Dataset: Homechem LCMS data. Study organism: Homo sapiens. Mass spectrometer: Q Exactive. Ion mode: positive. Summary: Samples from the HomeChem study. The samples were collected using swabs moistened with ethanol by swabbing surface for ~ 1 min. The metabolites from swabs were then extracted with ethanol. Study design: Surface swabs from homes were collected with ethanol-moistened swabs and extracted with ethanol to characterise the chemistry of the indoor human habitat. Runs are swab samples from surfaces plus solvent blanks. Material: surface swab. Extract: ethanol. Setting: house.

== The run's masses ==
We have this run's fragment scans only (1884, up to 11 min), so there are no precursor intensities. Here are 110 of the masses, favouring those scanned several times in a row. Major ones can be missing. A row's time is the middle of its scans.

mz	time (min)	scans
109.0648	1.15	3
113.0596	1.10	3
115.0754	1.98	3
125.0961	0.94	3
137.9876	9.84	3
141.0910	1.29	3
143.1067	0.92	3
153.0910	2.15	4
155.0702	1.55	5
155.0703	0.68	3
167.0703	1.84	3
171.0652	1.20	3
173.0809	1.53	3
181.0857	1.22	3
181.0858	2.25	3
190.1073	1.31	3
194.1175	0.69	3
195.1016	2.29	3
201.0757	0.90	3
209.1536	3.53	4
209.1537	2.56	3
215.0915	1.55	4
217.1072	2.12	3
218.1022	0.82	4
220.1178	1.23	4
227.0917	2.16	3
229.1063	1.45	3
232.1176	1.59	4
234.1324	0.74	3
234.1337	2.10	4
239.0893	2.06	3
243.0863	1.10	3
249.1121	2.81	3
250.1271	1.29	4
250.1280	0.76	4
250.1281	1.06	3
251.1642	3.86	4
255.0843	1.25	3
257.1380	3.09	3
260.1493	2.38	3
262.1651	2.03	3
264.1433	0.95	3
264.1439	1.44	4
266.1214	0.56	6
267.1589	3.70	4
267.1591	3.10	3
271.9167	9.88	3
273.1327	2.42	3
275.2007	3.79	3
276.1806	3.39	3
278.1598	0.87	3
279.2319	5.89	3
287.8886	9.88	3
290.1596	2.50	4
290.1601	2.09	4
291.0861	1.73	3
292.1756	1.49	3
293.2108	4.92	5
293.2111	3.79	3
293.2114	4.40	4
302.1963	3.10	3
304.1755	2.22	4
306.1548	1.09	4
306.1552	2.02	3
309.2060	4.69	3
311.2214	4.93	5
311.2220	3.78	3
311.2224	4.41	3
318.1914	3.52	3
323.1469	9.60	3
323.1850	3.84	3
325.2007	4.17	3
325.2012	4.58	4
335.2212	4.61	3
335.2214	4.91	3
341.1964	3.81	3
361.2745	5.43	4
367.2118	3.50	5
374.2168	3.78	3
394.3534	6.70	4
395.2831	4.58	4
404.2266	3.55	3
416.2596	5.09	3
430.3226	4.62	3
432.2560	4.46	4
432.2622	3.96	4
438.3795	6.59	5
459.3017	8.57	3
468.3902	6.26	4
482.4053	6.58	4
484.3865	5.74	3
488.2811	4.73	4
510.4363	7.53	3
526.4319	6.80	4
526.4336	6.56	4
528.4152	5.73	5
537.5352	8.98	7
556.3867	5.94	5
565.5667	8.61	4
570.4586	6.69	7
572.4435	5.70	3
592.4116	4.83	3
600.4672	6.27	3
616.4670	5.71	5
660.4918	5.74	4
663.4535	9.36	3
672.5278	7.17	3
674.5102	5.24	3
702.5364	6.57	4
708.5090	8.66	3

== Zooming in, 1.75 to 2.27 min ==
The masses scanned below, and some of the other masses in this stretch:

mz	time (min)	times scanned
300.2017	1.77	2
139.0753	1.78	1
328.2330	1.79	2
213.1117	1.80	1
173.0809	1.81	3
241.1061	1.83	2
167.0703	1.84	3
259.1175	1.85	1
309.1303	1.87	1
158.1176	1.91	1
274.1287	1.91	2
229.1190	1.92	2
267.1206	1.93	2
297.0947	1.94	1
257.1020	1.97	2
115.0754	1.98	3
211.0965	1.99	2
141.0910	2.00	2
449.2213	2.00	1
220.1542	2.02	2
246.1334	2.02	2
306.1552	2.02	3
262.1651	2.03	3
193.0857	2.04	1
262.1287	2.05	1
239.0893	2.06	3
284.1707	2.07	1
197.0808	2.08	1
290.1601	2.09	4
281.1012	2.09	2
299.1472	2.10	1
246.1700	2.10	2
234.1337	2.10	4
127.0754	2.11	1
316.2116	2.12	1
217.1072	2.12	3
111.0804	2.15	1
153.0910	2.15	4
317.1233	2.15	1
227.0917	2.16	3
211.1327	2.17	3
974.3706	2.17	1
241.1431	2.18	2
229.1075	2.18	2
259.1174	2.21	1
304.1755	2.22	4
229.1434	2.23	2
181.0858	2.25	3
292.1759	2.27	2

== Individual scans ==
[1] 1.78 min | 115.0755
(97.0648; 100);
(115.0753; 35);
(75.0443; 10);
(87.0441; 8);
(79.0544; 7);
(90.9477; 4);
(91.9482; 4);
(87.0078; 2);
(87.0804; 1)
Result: Ion C6H11O2+, likely [M+H]+ of C6H10O2; structure open.
Fragment ions:
75.0443 C3H7O2+ (C3H4 lost)
79.0544 C6H7+ (2 H2O lost)
87.0441 C4H7O2+ (C2H4 lost)
97.0648 C6H9O+ (H2O lost)
115.0753 C6H11O2+ precursor
Possible structures for C6H10O2 [M+H]+ (probability):
3-hexenoic acid, CCC=CCC(=O)O: 19%
5-Hexanolide, CC1CCCC(=O)O1: 6%
Hexane-2,5-dione, CC(=O)CCC(C)=O: 6%
4-Methyl-2-pentenoic acid, CC(C)C=CC(=O)O: 5%
Cyclopentanecarboxylic acid, O=C(O)C1CCCC1: 4%
not listed: 60%

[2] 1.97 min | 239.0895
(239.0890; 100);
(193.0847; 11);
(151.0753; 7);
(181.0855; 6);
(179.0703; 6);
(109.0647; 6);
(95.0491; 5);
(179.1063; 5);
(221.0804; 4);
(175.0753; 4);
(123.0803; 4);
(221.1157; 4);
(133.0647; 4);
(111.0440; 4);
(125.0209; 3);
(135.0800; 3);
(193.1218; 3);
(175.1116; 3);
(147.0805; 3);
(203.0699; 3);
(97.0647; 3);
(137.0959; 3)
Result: Ion C10H16NaO5+, likely [M+Na]+ of C10H16O5; structure open. A better scan would help confirm this.
Fragment ions:
95.0491 C6H7O+
97.0647 C6H9O+
109.0647 C7H9O+
111.0440 C6H7O2+
125.0209 C4H6NaO3+
133.0647 C9H9O+
135.0800 C9H11O+
137.0959 C9H13O+
147.0805 C10H11O+
151.0753 C9H11O2+
179.0703 C10H11O3+
181.0855 C10H13O3+
239.0890 C10H16NaO5+ precursor

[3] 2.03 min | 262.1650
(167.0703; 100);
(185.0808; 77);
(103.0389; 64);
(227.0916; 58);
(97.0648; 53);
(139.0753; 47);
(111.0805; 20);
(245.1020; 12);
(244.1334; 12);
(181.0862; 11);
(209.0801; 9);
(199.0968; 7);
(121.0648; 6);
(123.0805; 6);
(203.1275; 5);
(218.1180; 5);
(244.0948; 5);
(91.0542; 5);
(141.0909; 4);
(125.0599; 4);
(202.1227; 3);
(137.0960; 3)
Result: Composition C12H24NO5+; not identified further.
Fragment ions:
91.0542 C7H7+
97.0648 C6H9O+
103.0389 C4H7O3+
111.0805 C7H11O+
121.0648 C8H9O+
125.0599 C7H9O2+
139.0753 C8H11O2+
141.0909 C8H13O2+
167.0703 C9H11O3+
181.0862 C10H13O3+
185.0808 C9H13O4+
199.0968 C10H15O4+
203.1275 C10H19O4+ (C2H5NO lost)

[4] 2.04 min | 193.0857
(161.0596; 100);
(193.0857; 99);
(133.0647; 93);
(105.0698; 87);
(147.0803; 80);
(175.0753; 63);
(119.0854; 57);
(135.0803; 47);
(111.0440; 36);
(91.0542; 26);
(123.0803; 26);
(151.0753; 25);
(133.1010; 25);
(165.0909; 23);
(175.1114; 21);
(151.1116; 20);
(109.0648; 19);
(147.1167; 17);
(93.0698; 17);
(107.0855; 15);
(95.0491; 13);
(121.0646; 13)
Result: Composition C11H13O3+; not identified further.
Fragment ions:
91.0542 C7H7+
93.0698 C7H9+
95.0491 C6H7O+ (C5H6O2 lost)
105.0698 C8H9+ (C3H4O3 lost)
107.0855 C8H11+ (C3H2O3 lost)
109.0648 C7H9O+ (C4H4O2 lost)
111.0440 C6H7O2+ (C5H6O lost)
119.0854 C9H11+ (C2H2O3 lost)
121.0646 C8H9O+ (C3H4O2 lost)
133.0647 C9H9O+ (C2H4O2 lost)
135.0803 C9H11O+ (C2H2O2 lost)
147.0803 C10H11O+ (CH2O2 lost)
151.0753 C9H11O2+ (C2H2O lost)
161.0596 C10H9O2+ (CH4O lost)
165.0909 C10H13O2+ (CO lost)
175.0753 C11H11O2+ (H2O lost)
193.0857 C11H13O3+ precursor

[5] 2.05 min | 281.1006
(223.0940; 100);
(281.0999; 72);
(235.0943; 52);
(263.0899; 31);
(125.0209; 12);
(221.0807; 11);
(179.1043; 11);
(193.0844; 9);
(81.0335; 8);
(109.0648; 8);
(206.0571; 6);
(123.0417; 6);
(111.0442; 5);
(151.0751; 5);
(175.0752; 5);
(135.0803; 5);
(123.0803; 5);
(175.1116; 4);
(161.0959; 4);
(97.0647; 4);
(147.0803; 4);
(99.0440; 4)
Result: Tentative composition C12H18NaO6+. Another ion of the same compound would help confirm this.
Fragment ions:
81.0335 C5H5O+
109.0648 C7H9O+
111.0442 C6H7O2+
123.0417 C5H8NaO2+
125.0209 C4H6NaO3+
135.0803 C9H11O+
151.0751 C9H11O2+
161.0959 C11H13O+
175.0752 C11H11O2+
179.1043 C9H16NaO2+
193.0844 C9H14NaO3+ (C3H4O3 lost)
221.0807 C12H13O4+
223.0940 C10H16NaO4+ (C2H2O2 lost)
235.0943 C11H16NaO4+ (CH2O2 lost)
263.0899 C12H16NaO5+ (H2O lost)
281.0999 C12H18NaO6+ precursor

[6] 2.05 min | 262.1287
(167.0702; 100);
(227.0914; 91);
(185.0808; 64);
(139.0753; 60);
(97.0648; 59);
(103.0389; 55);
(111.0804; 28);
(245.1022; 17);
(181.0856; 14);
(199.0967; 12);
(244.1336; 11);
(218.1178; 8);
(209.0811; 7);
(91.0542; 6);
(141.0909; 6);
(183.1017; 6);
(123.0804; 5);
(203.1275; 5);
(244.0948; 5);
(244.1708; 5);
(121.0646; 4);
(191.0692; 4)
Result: Composition C11H20NO6+; not identified further.
Fragment ions:
91.0542 C7H7+
97.0648 C6H9O+
103.0389 C4H7O3+
111.0804 C7H11O+
121.0646 C8H9O+
139.0753 C8H11O2+
141.0909 C8H13O2+
167.0702 C9H11O3+
181.0856 C10H13O3+
183.1017 C10H15O3+ (CH5NO3 lost)
185.0808 C9H13O4+ (C2H7NO2 lost)
191.0692 C11H11O3+
199.0967 C10H15O4+ (CH5NO2 lost)
203.1275 C10H19O4+ (CHNO2 lost)
209.0811 C11H13O4+ (2 H2O + NH3 lost)
227.0914 C11H15O5+ (H2O + NH3 lost)
245.1022 C11H17O6+ (NH3 lost)

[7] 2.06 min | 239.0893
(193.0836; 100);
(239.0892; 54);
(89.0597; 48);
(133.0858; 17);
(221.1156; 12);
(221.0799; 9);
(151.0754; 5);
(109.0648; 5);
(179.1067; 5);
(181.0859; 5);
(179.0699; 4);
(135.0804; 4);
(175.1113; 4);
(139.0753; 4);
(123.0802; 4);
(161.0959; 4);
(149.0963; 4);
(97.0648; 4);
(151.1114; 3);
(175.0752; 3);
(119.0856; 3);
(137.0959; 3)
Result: Ion C10H16NaO5+, likely [M+Na]+ of C10H16O5; structure open.
Fragment ions:
89.0597 C4H9O2+
109.0648 C7H9O+
133.0858 C6H13O3+
135.0804 C9H11O+
139.0753 C8H11O2+
151.0754 C9H11O2+
179.0699 C10H11O3+
181.0859 C10H13O3+
193.0836 C9H14NaO3+ (CH2O2 lost)
239.0892 C10H16NaO5+ precursor

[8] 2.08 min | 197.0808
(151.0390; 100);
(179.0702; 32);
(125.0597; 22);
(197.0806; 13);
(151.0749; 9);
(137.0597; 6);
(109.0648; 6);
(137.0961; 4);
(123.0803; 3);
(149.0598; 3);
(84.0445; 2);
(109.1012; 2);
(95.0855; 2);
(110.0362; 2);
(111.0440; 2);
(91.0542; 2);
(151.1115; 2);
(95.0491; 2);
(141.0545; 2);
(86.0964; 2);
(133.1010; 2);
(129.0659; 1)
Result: Composition C10H13O4+; not identified further. Likely class: Organooxygen compounds.
Fragment ions:
109.0648 C7H9O+ (C3H4O3 lost)
125.0597 C7H9O2+ (C3H4O2 lost)
137.0597 C8H9O2+ (C2H4O2 lost)
151.0390 C8H7O3+ (C2H6O lost)
151.0749 C9H11O2+ (CH2O2 lost)
179.0702 C10H11O3+ (H2O lost)
197.0806 C10H13O4+ precursor

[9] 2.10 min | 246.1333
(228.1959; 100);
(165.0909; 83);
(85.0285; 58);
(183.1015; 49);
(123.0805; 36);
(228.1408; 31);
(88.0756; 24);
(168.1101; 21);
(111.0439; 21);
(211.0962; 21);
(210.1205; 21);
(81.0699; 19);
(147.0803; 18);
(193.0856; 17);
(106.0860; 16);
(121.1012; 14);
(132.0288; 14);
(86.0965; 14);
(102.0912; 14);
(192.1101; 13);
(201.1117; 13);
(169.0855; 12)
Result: Tentative composition C11H20NO5+. Another ion of the same compound would help confirm this.
Fragment ions:
81.0699 C6H9+
85.0285 C4H5O2+
111.0439 C6H7O2+
147.0803 C10H11O+
165.0909 C10H13O2+
169.0855 C9H13O3+ (C2H7NO2 lost)
183.1015 C10H15O3+ (CH5NO2 lost)
193.0856 C11H13O3+ (2 H2O + NH3 lost)
201.1117 C10H17O4+ (CH3NO lost)
211.0962 C11H15O4+ (H2O + NH3 lost)

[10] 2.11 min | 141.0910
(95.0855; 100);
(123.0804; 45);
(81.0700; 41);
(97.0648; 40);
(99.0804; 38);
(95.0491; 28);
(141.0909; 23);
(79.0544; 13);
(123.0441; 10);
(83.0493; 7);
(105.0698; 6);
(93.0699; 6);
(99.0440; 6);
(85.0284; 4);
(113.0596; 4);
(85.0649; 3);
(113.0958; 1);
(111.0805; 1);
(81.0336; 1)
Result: Composition C8H13O2+; not identified further.
Fragment ions:
79.0544 C6H7+ (C2H6O2 lost)
81.0700 C6H9+ (C2H4O2 lost)
83.0493 C5H7O+ (C3H6O lost)
85.0284 C4H5O2+ (C4H8 lost)
93.0699 C7H9+ (CH4O2 lost)
95.0491 C6H7O+ (C2H6O lost)
95.0855 C7H11+ (CH2O2 lost)
97.0648 C6H9O+ (C2H4O lost)
99.0440 C5H7O2+ (C3H6 lost)
99.0804 C6H11O+ (C2H2O lost)
105.0698 C8H9+ (2 H2O lost)
113.0596 C6H9O2+ (C2H4 lost)
141.0909 C8H13O2+ precursor
Possible structures (probability):
3-(oxan-2-yl)propanoic acid, O=C(O)CCC1CCCCO1 as [M+H-H2O]+: 22%
Dimedone, CC1(C)CC(=O)CC(=O)C1 as [M+H]+: 10%
5-(1-hydroxy-2-methylpropyl)oxolan-2-one, CC(C)C(O)C1CCC(=O)O1 as [M+H-H2O]+: 6%
not listed: 62%

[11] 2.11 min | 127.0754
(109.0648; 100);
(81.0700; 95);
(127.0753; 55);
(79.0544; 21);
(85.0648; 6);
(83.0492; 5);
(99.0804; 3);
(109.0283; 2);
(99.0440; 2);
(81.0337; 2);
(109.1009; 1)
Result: Composition C7H11O2+; not identified further.
Fragment ions:
79.0544 C6H7+ (CH4O2 lost)
81.0700 C6H9+ (CH2O2 lost)
83.0492 C5H7O+ (C2H4O lost)
85.0648 C5H9O+ (C2H2O lost)
109.0648 C7H9O+ (H2O lost)
127.0753 C7H11O2+ precursor

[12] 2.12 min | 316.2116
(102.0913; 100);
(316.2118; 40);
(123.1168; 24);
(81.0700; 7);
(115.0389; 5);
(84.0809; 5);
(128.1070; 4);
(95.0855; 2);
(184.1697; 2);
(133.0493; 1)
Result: Ion C16H30NO5+, likely [M+H]+ of C16H29NO5; structure open. Likely class: Fatty Acyls.
Fragment ions:
81.0700 C6H9+
84.0809 C5H10N+
102.0913 C5H12NO+
115.0389 C5H7O3+
123.1168 C9H15+
128.1070 C7H14NO+
316.2118 C16H30NO5+ precursor
Possible structures for C16H29NO5 [M+H]+ (probability):
COC(=O)CCC(=O)OCCN1C(C)(C)CC(O)CC1(C)C: 11%
CC1(C)CC(OC(=O)CCCC(=O)O)CC(C)(C)N1CCO (in silico): 3%
COC(=O)CCC(=O)OC1CC(C)(C)N(CCO)C(C)(C)C1 (in silico): 3%
not listed: 83%

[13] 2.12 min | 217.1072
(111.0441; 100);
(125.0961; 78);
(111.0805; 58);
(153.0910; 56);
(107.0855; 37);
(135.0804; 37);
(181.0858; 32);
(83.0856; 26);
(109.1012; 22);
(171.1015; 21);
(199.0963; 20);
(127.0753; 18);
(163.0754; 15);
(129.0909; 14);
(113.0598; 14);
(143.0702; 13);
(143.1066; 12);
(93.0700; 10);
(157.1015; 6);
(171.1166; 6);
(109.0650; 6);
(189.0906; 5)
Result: Appears at about the same time as scan 2, and the two masses fit one molecule, C10H16O5, as [M+Na]+ there and [M+H]+ here. That would make the ion C10H17O5+.
Fragment ions:
83.0856 C6H11+
93.0700 C7H9+
107.0855 C8H11+
109.0650 C7H9O+
109.1012 C8H13+
111.0441 C6H7O2+
111.0805 C7H11O+
113.0598 C6H9O2+
125.0961 C8H13O+ (C2H4O4 lost)
127.0753 C7H11O2+ (C3H6O3 lost)
129.0909 C7H13O2+ (C3H4O3 lost)
135.0804 C9H11O+
143.0702 C7H11O3+ (C3H6O2 lost)
143.1066 C8H15O2+ (C2H2O3 lost)
153.0910 C9H13O2+ (CH2O2 + H2O lost)
163.0754 C10H11O2+ (3 H2O lost)
171.1015 C9H15O3+ (CH2O2 lost)
181.0858 C10H13O3+ (2 H2O lost)
199.0963 C10H15O4+ (H2O lost)

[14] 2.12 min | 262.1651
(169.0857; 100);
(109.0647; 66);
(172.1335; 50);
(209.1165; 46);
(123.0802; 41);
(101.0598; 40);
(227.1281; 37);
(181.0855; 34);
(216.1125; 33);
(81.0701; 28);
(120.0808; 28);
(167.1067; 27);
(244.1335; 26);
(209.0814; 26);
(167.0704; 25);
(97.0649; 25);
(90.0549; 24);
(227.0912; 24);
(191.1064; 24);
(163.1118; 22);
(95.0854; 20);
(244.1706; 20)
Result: Composition C12H24NO5+; not identified further.
Fragment ions:
81.0701 C6H9+
95.0854 C7H11+
97.0649 C6H9O+
101.0598 C5H9O2+
109.0647 C7H9O+
163.1118 C11H15O+
167.0704 C9H11O3+
167.1067 C10H15O2+
169.0857 C9H13O3+
172.1335 C9H18NO2+ (C3H6O3 lost)
181.0855 C10H13O3+
191.1064 C12H15O2+
209.1165 C12H17O3+ (2 H2O + NH3 lost)
227.1281 C12H19O4+ (H2O + NH3 lost)

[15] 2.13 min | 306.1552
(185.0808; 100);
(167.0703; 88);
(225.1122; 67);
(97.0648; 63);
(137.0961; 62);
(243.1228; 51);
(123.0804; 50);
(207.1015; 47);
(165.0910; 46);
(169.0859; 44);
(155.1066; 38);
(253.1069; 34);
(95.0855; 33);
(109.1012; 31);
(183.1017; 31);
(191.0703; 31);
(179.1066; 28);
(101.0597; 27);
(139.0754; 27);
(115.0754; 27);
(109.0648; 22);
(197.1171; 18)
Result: Composition C13H24NO7+; not identified further.
Fragment ions:
95.0855 C7H11+
97.0648 C6H9O+
101.0597 C5H9O2+
109.0648 C7H9O+
109.1012 C8H13+
115.0754 C6H11O2+
137.0961 C9H13O+
139.0754 C8H11O2+
155.1066 C9H15O2+
165.0910 C10H13O2+
167.0703 C9H11O3+
169.0859 C9H13O3+
179.1066 C11H15O2+
183.1017 C10H15O3+
185.0808 C9H13O4+
191.0703 C11H11O3+
197.1171 C11H17O3+
207.1015 C12H15O3+
225.1122 C12H17O4+
243.1228 C12H19O5+ (CH5NO2 lost)
253.1069 C13H17O5+ (2 H2O + NH3 lost)

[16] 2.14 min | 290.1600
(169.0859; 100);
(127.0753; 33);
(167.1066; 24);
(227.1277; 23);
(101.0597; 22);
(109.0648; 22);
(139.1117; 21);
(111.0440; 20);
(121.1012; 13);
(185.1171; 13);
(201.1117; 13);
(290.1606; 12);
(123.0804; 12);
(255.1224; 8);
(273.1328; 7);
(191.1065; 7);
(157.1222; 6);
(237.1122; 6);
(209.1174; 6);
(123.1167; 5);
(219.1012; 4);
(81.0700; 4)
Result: Composition C13H24NO6+; not identified further.
Fragment ions:
101.0597 C5H9O2+
109.0648 C7H9O+
111.0440 C6H7O2+
123.1167 C9H15+
127.0753 C7H11O2+
139.1117 C9H15O+
157.1222 C9H17O2+
167.1066 C10H15O2+
169.0859 C9H13O3+
185.1171 C10H17O3+
191.1065 C12H15O2+
201.1117 C10H17O4+ (C3H7NO2 lost)
209.1174 C12H17O3+
219.1012 C13H15O3+
227.1277 C12H19O4+ (CH5NO2 lost)
237.1122 C13H17O4+ (2 H2O + NH3 lost)
255.1224 C13H19O5+ (H2O + NH3 lost)
273.1328 C13H21O6+ (NH3 lost)
290.1606 C13H24NO6+ precursor

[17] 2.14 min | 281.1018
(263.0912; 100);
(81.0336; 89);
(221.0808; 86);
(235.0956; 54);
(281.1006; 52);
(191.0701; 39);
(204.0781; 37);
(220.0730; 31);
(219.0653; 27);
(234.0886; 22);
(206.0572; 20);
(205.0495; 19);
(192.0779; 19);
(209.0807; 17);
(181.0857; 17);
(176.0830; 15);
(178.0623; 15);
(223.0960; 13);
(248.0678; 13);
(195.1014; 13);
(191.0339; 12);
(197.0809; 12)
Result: Composition C14H17O6+; not identified further.
Fragment ions:
81.0336 C5H5O+
176.0830 C11H12O2+•
178.0623 C10H10O3+•
181.0857 C10H13O3+
191.0339 C10H7O4+ (C4H10O2 lost)
191.0701 C11H11O3+ (C3H6O3 lost)
192.0779 C11H12O3+•
195.1014 C11H15O3+ (C3H2O3 lost)
197.0809 C10H13O4+ (C4H4O2 lost)
204.0781 C12H12O3+•
205.0495 C11H9O4+ (C3H8O2 lost)
206.0572 C11H10O4+•
209.0807 C11H13O4+ (C3H4O2 lost)
219.0653 C12H11O4+ (C2H6O2 lost)
220.0730 C12H12O4+•
221.0808 C12H13O4+ (C2H4O2 lost)
223.0960 C12H15O4+ (C2H2O2 lost)
234.0886 C13H14O4+•
235.0956 C13H15O4+ (CH2O2 lost)
248.0678 C13H12O5+•
263.0912 C14H15O5+ (H2O lost)
281.1006 C14H17O6+ precursor

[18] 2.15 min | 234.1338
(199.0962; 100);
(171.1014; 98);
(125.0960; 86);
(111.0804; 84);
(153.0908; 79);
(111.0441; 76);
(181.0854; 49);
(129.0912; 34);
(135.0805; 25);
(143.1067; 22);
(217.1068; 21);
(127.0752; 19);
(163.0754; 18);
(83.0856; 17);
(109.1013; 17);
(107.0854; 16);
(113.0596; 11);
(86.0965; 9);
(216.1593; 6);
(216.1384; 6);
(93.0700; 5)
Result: Appears at about the same time as scan 2, and the two masses fit one molecule, C10H16O5, as [M+Na]+ there and [M+NH4]+ here. So this ion is probably C10H20NO5+.
Fragment ions:
83.0856 C6H11+
93.0700 C7H9+
107.0854 C8H11+
109.1013 C8H13+
111.0441 C6H7O2+
111.0804 C7H11O+
113.0596 C6H9O2+
125.0960 C8H13O+
127.0752 C7H11O2+
129.0912 C7H13O2+
135.0805 C9H11O+
143.1067 C8H15O2+ (C2H5NO3 lost)
153.0908 C9H13O2+
163.0754 C10H11O2+
171.1014 C9H15O3+ (CH5NO2 lost)
181.0854 C10H13O3+ (2 H2O + NH3 lost)
199.0962 C10H15O4+ (H2O + NH3 lost)
217.1068 C10H17O5+ (NH3 lost)

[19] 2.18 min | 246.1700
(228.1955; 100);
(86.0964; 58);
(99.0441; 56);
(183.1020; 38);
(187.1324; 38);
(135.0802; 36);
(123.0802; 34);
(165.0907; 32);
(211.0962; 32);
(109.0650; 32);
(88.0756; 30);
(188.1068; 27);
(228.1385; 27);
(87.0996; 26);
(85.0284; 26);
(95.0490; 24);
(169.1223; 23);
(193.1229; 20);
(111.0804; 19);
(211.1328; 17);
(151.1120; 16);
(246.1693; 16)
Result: Tentative composition C12H24NO4+.
Fragment ions:
85.0284 C4H5O2+
86.0964 C5H12N+
88.0756 C4H10NO+
95.0490 C6H7O+
99.0441 C5H7O2+
109.0650 C7H9O+
111.0804 C7H11O+
135.0802 C9H11O+
151.1120 C10H15O+
165.0907 C10H13O2+
169.1223 C10H17O2+ (C2H7NO2 lost)
183.1020 C10H15O3+
187.1324 C10H19O3+ (C2H5NO lost)
193.1229 C12H17O2+ (2 H2O + NH3 lost)
211.1328 C12H19O3+ (H2O + NH3 lost)
246.1693 C12H24NO4+ precursor

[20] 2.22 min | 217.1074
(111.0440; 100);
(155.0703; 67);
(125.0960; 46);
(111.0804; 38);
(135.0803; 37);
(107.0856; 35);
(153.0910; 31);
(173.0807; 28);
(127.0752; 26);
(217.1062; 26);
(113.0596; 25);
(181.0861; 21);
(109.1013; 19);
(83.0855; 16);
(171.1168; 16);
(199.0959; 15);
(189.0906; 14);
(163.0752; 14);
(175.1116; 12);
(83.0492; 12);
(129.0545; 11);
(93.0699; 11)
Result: This mass peaks at the same time as that of scan 2, and the two masses fit one molecule, C10H16O5, as [M+Na]+ there and [M+H]+ here. That would make the ion C10H17O5+.
Fragment ions:
83.0492 C5H7O+
83.0855 C6H11+
93.0699 C7H9+
107.0856 C8H11+
109.1013 C8H13+
111.0440 C6H7O2+
111.0804 C7H11O+
113.0596 C6H9O2+
125.0960 C8H13O+ (C2H4O4 lost)
127.0752 C7H11O2+ (C3H6O3 lost)
129.0545 C6H9O3+ (C4H8O2 lost)
135.0803 C9H11O+
153.0910 C9H13O2+ (CH2O2 + H2O lost)
155.0703 C8H11O3+ (C2H6O2 lost)
163.0752 C10H11O2+ (3 H2O lost)
173.0807 C8H13O4+ (C2H4O lost)
181.0861 C10H13O3+ (2 H2O lost)
199.0959 C10H15O4+ (H2O lost)
217.1062 C10H17O5+ precursor

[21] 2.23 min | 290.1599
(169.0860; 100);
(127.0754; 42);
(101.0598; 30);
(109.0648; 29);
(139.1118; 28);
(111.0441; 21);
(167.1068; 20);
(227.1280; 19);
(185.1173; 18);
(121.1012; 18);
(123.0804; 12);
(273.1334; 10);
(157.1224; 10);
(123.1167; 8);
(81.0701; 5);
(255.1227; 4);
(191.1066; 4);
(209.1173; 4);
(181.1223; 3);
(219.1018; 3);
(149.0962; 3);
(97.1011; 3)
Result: Composition C13H24NO6+; not identified further.
Fragment ions:
81.0701 C6H9+
101.0598 C5H9O2+
109.0648 C7H9O+
111.0441 C6H7O2+
123.1167 C9H15+
127.0754 C7H11O2+
139.1118 C9H15O+
157.1224 C9H17O2+
167.1068 C10H15O2+
169.0860 C9H13O3+
185.1173 C10H17O3+
227.1280 C12H19O4+ (CH5NO2 lost)
273.1334 C13H21O6+ (NH3 lost)

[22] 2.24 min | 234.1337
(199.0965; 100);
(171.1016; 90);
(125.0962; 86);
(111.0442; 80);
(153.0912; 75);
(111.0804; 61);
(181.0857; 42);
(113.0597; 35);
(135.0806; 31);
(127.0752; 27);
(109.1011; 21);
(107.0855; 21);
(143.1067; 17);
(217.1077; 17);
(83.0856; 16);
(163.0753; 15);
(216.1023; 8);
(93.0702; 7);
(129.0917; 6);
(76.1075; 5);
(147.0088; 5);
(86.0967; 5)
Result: This mass peaks at the same time as that of scan 2, and the two masses fit one molecule, C10H16O5, as [M+Na]+ there and [M+NH4]+ here. That would make the ion C10H20NO5+.
Fragment ions:
83.0856 C6H11+
93.0702 C7H9+
107.0855 C8H11+
109.1011 C8H13+
111.0442 C6H7O2+
111.0804 C7H11O+
113.0597 C6H9O2+
125.0962 C8H13O+
127.0752 C7H11O2+
129.0917 C7H13O2+
135.0806 C9H11O+
143.1067 C8H15O2+ (C2H5NO3 lost)
153.0912 C9H13O2+
163.0753 C10H11O2+
171.1016 C9H15O3+ (CH5NO2 lost)
181.0857 C10H13O3+ (2 H2O + NH3 lost)
199.0965 C10H15O4+ (H2O + NH3 lost)
217.1077 C10H17O5+ (NH3 lost)

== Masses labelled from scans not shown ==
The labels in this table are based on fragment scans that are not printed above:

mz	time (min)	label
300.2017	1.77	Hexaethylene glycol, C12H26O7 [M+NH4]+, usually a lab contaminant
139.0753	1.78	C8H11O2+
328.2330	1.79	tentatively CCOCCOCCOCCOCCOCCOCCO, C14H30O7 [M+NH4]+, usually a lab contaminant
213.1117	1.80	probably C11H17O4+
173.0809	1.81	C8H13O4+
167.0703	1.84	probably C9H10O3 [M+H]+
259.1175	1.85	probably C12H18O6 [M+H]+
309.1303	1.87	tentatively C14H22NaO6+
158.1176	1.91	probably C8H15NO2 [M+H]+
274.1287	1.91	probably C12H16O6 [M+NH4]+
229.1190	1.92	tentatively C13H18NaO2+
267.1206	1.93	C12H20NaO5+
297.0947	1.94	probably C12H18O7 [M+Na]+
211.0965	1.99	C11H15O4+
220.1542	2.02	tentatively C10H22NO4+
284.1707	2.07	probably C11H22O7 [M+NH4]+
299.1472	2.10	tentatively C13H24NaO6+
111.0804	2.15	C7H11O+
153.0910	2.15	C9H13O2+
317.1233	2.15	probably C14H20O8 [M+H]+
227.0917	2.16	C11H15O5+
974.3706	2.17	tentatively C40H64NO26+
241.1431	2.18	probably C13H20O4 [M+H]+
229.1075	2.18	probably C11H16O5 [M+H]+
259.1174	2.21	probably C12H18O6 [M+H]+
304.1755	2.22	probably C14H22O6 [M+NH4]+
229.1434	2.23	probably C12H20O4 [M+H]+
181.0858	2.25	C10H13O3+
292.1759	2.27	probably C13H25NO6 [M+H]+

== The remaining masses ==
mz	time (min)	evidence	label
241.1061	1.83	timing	probably [M+H-H2O]+ of the molecule that gives 259.1175 (C12H18O6)
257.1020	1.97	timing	probably [M+H]+ of the molecule that gives 274.1287 (C12H16O6)
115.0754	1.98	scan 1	probably C6H10O2 [M+H]+
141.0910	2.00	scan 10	C8H13O2+
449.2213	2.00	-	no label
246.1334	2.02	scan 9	tentatively C11H20NO5+
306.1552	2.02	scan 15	C13H24NO7+
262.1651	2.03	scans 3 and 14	C12H24NO5+
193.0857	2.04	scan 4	C11H13O3+
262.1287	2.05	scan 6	C11H20NO6+
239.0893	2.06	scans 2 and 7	probably C10H16O5 [M+Na]+
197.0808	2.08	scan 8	C10H13O4+
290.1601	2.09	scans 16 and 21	C13H24NO6+
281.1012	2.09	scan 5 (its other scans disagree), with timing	tentatively C12H18NaO6+, though it may just be [M+H-2H2O]+ of the molecule that gives 317.1233 (C14H20O8)
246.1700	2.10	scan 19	tentatively C12H24NO4+
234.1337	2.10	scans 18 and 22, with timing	probably [M+NH4]+ of the molecule that gives 239.0893 (C10H16O5)
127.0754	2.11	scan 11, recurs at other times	C7H11O2+ (perhaps background, or a peak's tail)
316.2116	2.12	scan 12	probably C16H29NO5 [M+H]+
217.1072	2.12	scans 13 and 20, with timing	probably [M+H]+ of the molecule that gives 239.0893 (C10H16O5)
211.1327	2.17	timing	probably [M+H-H2O]+ of the molecule that gives 229.1434 (C12H20O4)

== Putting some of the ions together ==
- At 1.85 min, 2 masses probably come from one molecule, C12H18O6: 259.1175 [M+H]+ and 241.1061 [M+H-H2O]+.
- At 1.91 min, 2 masses probably come from one molecule, C12H16O6: 274.1287 [M+NH4]+ and 257.1020 [M+H]+.
- At 2.06 min, 3 masses probably come from one molecule, C10H16O5: 239.0893 [M+Na]+, 217.1072 [M+H]+ and 234.1337 [M+NH4]+.
- At 2.23 min, 2 masses probably come from one molecule, C12H20O4: 229.1434 [M+H]+ and 211.1327 [M+H-H2O]+.